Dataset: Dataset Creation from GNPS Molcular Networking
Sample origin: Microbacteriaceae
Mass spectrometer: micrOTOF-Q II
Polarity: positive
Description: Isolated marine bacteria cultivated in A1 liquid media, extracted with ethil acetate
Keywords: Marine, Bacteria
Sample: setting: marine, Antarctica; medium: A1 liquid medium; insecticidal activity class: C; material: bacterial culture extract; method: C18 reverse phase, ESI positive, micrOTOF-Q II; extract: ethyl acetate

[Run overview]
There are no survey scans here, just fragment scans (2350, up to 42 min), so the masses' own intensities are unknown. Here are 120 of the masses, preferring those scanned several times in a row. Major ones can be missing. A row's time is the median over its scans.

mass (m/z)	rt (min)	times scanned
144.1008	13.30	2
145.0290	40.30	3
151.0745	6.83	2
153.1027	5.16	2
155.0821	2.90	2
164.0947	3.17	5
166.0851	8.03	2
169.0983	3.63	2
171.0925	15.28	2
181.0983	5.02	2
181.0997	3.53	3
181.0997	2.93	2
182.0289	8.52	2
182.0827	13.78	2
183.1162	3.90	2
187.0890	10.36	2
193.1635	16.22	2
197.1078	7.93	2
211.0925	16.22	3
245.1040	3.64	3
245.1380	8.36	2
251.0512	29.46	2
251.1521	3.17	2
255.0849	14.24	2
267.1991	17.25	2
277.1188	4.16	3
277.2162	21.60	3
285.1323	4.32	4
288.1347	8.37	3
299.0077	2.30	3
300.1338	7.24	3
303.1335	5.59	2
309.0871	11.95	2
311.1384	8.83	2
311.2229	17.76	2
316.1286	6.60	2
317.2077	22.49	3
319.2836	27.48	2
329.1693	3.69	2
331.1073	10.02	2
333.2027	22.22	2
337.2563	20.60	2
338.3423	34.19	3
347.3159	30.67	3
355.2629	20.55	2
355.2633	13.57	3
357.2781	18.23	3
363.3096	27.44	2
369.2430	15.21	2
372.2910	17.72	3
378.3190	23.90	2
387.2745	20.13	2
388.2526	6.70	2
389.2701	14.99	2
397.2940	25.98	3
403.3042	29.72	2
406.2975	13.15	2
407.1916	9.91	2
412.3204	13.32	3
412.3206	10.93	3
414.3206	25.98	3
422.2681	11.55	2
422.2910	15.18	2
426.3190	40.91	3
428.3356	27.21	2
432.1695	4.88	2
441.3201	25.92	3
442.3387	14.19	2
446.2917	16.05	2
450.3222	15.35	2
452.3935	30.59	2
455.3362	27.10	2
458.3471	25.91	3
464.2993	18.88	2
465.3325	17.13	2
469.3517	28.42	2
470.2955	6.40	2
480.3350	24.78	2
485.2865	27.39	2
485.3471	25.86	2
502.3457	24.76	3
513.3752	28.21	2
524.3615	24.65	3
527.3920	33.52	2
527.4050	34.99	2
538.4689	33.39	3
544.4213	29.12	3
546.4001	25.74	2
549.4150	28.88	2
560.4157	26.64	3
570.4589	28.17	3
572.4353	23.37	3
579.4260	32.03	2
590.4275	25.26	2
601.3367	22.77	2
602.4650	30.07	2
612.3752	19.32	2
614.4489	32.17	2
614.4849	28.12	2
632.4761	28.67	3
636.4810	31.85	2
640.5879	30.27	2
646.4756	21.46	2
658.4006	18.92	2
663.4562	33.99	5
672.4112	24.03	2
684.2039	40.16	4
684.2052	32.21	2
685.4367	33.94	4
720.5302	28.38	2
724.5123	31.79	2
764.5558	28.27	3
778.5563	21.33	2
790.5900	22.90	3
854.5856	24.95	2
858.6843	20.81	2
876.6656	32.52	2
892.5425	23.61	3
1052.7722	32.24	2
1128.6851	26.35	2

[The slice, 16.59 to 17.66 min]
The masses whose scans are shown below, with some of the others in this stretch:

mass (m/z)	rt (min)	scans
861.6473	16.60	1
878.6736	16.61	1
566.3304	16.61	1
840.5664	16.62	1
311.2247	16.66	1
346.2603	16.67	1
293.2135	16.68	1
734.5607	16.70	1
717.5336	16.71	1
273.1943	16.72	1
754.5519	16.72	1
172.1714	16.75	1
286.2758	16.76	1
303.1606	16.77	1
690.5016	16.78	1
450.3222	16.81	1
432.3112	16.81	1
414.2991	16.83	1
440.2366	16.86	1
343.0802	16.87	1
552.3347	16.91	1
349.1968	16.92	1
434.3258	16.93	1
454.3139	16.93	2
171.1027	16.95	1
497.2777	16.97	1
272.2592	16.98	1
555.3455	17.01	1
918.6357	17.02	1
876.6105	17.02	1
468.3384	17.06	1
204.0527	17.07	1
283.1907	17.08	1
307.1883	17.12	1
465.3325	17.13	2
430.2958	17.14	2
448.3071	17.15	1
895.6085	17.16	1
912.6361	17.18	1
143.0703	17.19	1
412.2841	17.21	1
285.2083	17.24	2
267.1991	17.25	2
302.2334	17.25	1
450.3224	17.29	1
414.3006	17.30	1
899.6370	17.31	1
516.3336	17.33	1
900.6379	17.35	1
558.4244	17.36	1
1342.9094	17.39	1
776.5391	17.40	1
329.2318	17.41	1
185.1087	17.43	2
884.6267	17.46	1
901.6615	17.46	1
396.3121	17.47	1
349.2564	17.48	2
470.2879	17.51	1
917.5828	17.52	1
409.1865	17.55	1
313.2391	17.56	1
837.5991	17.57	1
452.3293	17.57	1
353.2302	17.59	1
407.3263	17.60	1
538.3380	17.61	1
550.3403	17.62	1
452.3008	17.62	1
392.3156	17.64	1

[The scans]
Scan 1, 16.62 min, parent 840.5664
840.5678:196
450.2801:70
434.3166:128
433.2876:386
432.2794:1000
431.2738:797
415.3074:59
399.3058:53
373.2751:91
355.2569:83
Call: Best ion formula, uncertain: C48H80NaO10+. The selected precursor is its M+1 isotope peak. Confidence 0.77.

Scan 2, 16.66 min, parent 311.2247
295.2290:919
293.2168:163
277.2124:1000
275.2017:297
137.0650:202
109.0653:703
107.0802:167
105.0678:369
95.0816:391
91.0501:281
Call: Neutral losses: 2 H2O to 275.2017. Small ions: 107.0802 C3H11N2O2+. Formula: undetermined. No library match.

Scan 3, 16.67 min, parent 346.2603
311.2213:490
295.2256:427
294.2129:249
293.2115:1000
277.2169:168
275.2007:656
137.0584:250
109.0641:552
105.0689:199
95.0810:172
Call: Neutral losses: H2O + NH3 to 311.2213. Best ion formula, uncertain: C18H36NO5+. This scan alone may not settle the call.

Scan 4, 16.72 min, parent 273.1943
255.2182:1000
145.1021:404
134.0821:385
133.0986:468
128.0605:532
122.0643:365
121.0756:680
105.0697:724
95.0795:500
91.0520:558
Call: Small ions: 121.0756 C7H9N2+, 105.0697 C8H9+. Formula: undetermined. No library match.

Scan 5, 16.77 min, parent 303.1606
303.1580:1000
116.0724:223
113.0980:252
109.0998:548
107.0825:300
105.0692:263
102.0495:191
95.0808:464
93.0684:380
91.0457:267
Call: Best ion formula, uncertain: C18H23O4+. This spectrum alone may not be enough to confirm it.

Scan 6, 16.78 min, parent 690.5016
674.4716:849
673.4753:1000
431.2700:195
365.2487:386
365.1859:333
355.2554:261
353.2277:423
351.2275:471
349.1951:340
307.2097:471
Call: Candidate ion formulas, none certain: C37H69N3NaO7+ 0.10. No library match.

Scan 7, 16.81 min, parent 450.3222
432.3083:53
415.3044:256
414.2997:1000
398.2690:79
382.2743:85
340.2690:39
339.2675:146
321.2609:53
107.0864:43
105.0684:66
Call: Peaks explained: 432.3083 C26H42NO4+, 414.2997 C26H40NO3+, 398.2690 C25H36NO3+, 339.2675 C24H35O+, 321.2609 C17H37O5+, 105.0684 C8H9+. [M+H]+ of C26H43NO5: Glycoursodeoxycholic acid, CC(CCC(=O)NCC(=O)O)C1CCC2C3C(O)CC4CC(O)CCC4(C)C3CCC12C, or an isomer much like it. Confidence 0.95. Likely class: Steroids and steroid derivatives.

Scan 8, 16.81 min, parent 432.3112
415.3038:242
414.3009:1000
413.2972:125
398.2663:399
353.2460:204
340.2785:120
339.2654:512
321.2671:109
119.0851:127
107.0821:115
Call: Elutes with scan 7, and together they fit one molecule, C26H43NO5, as [M+H]+ there and [M+H-H2O]+ here. The ion is then C26H42NO4+.

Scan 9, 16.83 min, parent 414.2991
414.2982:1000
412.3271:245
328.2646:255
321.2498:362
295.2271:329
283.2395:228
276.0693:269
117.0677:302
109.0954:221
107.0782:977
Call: Formula: undetermined. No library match.

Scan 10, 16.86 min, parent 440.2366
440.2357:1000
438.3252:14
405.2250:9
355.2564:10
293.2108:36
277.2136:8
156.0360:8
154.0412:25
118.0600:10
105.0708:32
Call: Formula: undetermined. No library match.

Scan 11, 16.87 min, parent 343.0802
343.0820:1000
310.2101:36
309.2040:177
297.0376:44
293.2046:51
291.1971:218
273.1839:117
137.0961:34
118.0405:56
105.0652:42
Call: Neutral losses: C2H6O to 297.0376. Small ions: 137.0961 C9H13O+, 105.0652 C3H9N2O2+. Formula: undetermined. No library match.

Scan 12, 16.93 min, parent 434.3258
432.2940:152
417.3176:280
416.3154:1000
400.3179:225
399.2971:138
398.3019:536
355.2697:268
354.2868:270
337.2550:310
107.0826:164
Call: Neutral losses: 2 H2O to 398.3019. Assigned ions: 416.3154 C26H42NO3+, 398.3019 C26H40NO2+. Best ion formula, uncertain: C26H44NO4+.

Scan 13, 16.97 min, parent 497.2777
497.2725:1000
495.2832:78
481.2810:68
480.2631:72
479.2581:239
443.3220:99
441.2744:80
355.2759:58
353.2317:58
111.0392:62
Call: Formula: undetermined. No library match.

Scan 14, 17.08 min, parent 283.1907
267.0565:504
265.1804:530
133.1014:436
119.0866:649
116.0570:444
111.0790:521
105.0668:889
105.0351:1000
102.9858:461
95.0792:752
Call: Assigned ions: 133.1014 C10H13+, 111.0790 C7H11O+. Best ion formula, uncertain: C16H27O4+. Some main peaks are unassigned, so the spectrum may be mixed.

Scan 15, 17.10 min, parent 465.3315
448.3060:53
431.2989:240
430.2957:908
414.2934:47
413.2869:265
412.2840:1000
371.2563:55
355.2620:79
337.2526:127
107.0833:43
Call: Assigned product ions: 412.2840 C26H38NO3+, 371.2563 C24H35O3+, 355.2620 C24H35O2+, 337.2526 C24H33O+. C26H45N2O5+; most likely C26H41NO5 as [M+NH4]+. No structure assigned.

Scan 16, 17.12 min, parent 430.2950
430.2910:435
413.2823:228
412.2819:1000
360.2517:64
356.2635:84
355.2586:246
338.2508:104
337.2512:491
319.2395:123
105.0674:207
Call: Elutes with scan 15, and together they fit one molecule, C26H41NO5, as [M+NH4]+ there and [M+H-H2O]+ here. That would make the ion C26H40NO4+.

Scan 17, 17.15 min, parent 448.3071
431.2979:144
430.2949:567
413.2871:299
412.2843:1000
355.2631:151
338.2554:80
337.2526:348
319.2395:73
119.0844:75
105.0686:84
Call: Elutes with scan 15, and together they fit one molecule, C26H41NO5, as [M+NH4]+ there and [M+H]+ here. That would make the ion C26H42NO5+.

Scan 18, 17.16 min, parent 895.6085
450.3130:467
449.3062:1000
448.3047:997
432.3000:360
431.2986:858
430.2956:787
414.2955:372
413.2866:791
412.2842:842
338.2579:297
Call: Fragment formulas: 448.3047 C26H42NO5+, 431.2986 C23H43O7+, 413.2866 C23H41O6+, 412.2842 C26H38NO3+. Best ion formula, uncertain: C52H83N2O10+. Confidence 0.51.

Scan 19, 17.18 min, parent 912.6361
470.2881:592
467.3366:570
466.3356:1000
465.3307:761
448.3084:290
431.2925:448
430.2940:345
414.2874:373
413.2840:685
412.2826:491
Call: Best ion formula, uncertain: C52H86N3O10+. Another ion of the same compound would help confirm this. Confidence 0.73.

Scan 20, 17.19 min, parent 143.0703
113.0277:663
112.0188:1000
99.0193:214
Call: Best ion formula, uncertain: C7H11O3+. Some main peaks are unassigned, so the spectrum may be mixed.

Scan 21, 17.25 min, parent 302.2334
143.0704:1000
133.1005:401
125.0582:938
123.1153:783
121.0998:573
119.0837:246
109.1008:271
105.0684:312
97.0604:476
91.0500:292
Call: The ion is C16H32NO4+. Confidence 0.93.

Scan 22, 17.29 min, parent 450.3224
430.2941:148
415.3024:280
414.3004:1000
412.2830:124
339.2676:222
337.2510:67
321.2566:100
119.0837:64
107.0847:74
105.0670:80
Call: Peaks explained: 414.3004 C26H40NO3+, 339.2676 C24H35O+. The ion is C26H44NO5+. Confidence 1.00. Likely class: Steroids and steroid derivatives. Possibly formed in the source.

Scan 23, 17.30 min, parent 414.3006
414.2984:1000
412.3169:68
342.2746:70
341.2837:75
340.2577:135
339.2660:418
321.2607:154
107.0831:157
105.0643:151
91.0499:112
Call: Neutral losses: C2H5NO2 to 339.2660. The ion is C26H40NO3+. Possibly formed in the source.

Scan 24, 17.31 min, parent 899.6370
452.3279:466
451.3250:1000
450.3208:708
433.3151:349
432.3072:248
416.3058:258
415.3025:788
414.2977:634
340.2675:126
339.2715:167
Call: The ion is C52H87N2O10+. Confidence 1.00. Likely class: Steroids and steroid derivatives.

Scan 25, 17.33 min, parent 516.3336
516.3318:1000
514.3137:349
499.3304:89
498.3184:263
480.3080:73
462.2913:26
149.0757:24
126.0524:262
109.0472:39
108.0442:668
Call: Neutral losses: H2O to 498.3184, 2 H2O to 480.3080. Fragment formulas: 498.3184 C30H44NO5+, 108.0442 C6H6NO+. Best ion formula, uncertain: C30H46NO6+. Confidence 0.65.

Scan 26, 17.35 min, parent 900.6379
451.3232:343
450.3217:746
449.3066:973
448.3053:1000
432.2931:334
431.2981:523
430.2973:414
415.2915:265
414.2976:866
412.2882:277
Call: The ion is C52H87N2O10+. The selected precursor is its M+1 isotope peak. Confidence 0.91.

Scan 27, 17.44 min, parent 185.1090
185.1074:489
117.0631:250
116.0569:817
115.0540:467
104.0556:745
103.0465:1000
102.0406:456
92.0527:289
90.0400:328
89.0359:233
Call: Small ions: 115.0540 C9H7+. Formula: undetermined. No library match.

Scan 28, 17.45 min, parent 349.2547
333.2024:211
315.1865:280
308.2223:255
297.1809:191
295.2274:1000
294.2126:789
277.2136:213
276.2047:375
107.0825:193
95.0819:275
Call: Formula: undetermined. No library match.

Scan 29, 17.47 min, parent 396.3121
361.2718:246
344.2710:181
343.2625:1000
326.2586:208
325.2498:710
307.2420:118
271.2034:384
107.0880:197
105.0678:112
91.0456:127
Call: Fragments: 361.2718 C23H37O3+, 343.2625 C23H35O2+, 325.2498 C23H33O+. The ion is C23H42NO4+. Confidence 0.98.

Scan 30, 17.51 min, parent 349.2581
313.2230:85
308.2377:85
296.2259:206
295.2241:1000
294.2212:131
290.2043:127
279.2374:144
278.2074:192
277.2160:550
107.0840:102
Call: Neutral losses: 3 H2O to 295.2241. Assigned product ions: 295.2241 C18H31O3+, 277.2160 C18H29O2+. Best ion formula, uncertain: C18H37O6+. Confidence 0.75.

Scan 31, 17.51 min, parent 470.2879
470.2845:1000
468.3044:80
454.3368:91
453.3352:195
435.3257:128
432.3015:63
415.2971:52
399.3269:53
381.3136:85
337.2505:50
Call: Formula: undetermined. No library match.

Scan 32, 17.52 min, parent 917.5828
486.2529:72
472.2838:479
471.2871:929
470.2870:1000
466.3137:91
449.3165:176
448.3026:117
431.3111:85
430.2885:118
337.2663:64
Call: Best ion formula, uncertain: C52H82N2NaO10+. Another ion of the same compound would help confirm this. Confidence 0.53.

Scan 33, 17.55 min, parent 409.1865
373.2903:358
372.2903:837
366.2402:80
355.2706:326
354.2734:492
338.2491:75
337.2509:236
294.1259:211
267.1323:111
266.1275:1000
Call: Best ion formula, uncertain: C21H29O8+. This spectrum alone may not be enough to confirm it. Some main peaks are unassigned, so the spectrum may be mixed.

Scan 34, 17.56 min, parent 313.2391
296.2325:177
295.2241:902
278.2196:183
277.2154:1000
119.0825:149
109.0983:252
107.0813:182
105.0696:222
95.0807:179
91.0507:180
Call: Neutral losses: 2 H2O to 277.2154. Best ion formula, uncertain: C18H33O4+. Another ion of the same compound would help confirm this. Confidence 0.65.

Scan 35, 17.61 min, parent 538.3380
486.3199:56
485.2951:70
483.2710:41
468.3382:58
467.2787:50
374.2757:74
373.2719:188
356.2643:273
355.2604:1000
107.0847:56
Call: Assigned product ions: 467.2787 C29H39O5+, 373.2719 C24H37O3+, 355.2604 C24H35O2+, 107.0847 C8H11+. The ion is C29H48NO8+. Confidence 0.97. Likely class: Steroids and steroid derivatives.

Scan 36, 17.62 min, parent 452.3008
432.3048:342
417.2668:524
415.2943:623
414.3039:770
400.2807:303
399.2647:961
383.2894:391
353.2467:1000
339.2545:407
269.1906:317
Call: Best ion formula, uncertain: C25H42NO6+.

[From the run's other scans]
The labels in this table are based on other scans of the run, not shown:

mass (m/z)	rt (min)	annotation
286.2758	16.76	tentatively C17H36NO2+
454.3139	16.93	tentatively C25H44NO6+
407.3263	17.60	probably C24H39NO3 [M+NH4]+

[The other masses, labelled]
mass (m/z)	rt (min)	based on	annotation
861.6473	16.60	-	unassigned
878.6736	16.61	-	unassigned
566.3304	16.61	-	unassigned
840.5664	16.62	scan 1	perhaps an isotope peak of C48H80NaO10+
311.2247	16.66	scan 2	unassigned
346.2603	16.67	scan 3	tentatively C18H36NO5+
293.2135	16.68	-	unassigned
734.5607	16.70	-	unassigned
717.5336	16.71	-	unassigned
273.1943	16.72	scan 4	unassigned
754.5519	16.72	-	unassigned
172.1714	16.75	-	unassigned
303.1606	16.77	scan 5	tentatively C18H23O4+
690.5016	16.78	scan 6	unassigned
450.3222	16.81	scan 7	Glycoursodeoxycholic acid or an isomer, C26H43NO5 [M+H]+
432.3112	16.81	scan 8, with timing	probably [M+H-H2O]+ of the molecule that gives 450.3222 (Glycoursodeoxycholic acid or an isomer)
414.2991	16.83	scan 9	unassigned
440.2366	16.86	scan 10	unassigned
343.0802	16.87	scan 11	unassigned
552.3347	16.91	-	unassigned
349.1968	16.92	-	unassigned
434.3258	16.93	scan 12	tentatively C26H44NO4+
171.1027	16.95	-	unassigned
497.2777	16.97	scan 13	unassigned
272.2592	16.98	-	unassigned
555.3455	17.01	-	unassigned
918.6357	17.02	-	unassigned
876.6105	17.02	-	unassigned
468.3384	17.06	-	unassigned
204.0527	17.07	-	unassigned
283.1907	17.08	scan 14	tentatively C16H27O4+ (the spectrum may be mixed)
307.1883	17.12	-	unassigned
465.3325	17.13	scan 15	probably C26H41NO5 [M+NH4]+
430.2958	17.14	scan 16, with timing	probably [M+H-H2O]+ of the molecule that gives 465.3325 (C26H41NO5)
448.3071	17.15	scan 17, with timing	probably [M+H]+ of the molecule that gives 465.3325 (C26H41NO5)
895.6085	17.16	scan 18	tentatively C52H83N2O10+
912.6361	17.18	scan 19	tentatively C52H86N3O10+
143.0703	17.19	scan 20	tentatively C7H11O3+ (the spectrum may be mixed)
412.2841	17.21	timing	probably [M+H-2H2O]+ of the molecule that gives 465.3325 (C26H41NO5)
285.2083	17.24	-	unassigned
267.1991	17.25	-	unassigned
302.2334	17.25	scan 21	C16H32NO4+
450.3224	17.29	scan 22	C26H44NO5+
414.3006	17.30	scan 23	probably C26H40NO3+
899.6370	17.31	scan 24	C52H87N2O10+
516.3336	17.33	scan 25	tentatively C30H46NO6+
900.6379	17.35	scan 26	perhaps an isotope peak of C52H87N2O10+
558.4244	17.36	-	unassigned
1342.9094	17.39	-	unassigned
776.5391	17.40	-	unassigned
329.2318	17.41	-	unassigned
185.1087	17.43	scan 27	unassigned
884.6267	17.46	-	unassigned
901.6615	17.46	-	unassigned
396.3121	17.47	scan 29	C23H42NO4+
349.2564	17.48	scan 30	tentatively C18H37O6+
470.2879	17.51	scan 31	unassigned
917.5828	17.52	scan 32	tentatively C52H82N2NaO10+
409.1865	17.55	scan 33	tentatively C21H29O8+ (the spectrum may be mixed)
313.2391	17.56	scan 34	tentatively C18H33O4+
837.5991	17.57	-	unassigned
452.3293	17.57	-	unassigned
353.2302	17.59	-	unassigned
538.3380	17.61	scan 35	C29H48NO8+
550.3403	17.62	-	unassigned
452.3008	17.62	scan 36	tentatively C25H42NO6+
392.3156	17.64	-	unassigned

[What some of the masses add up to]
- At 16.81 min, 2 masses probably come from one molecule, Glycoursodeoxycholic acid or an isomer (C26H43NO5): 450.3222 [M+H]+ and 432.3112 [M+H-H2O]+.
- At 17.13 min, 4 masses probably come from one molecule, C26H41NO5: 465.3325 [M+NH4]+, 448.3071 [M+H]+, 430.2958 [M+H-H2O]+ and 412.2841 [M+H-2H2O]+.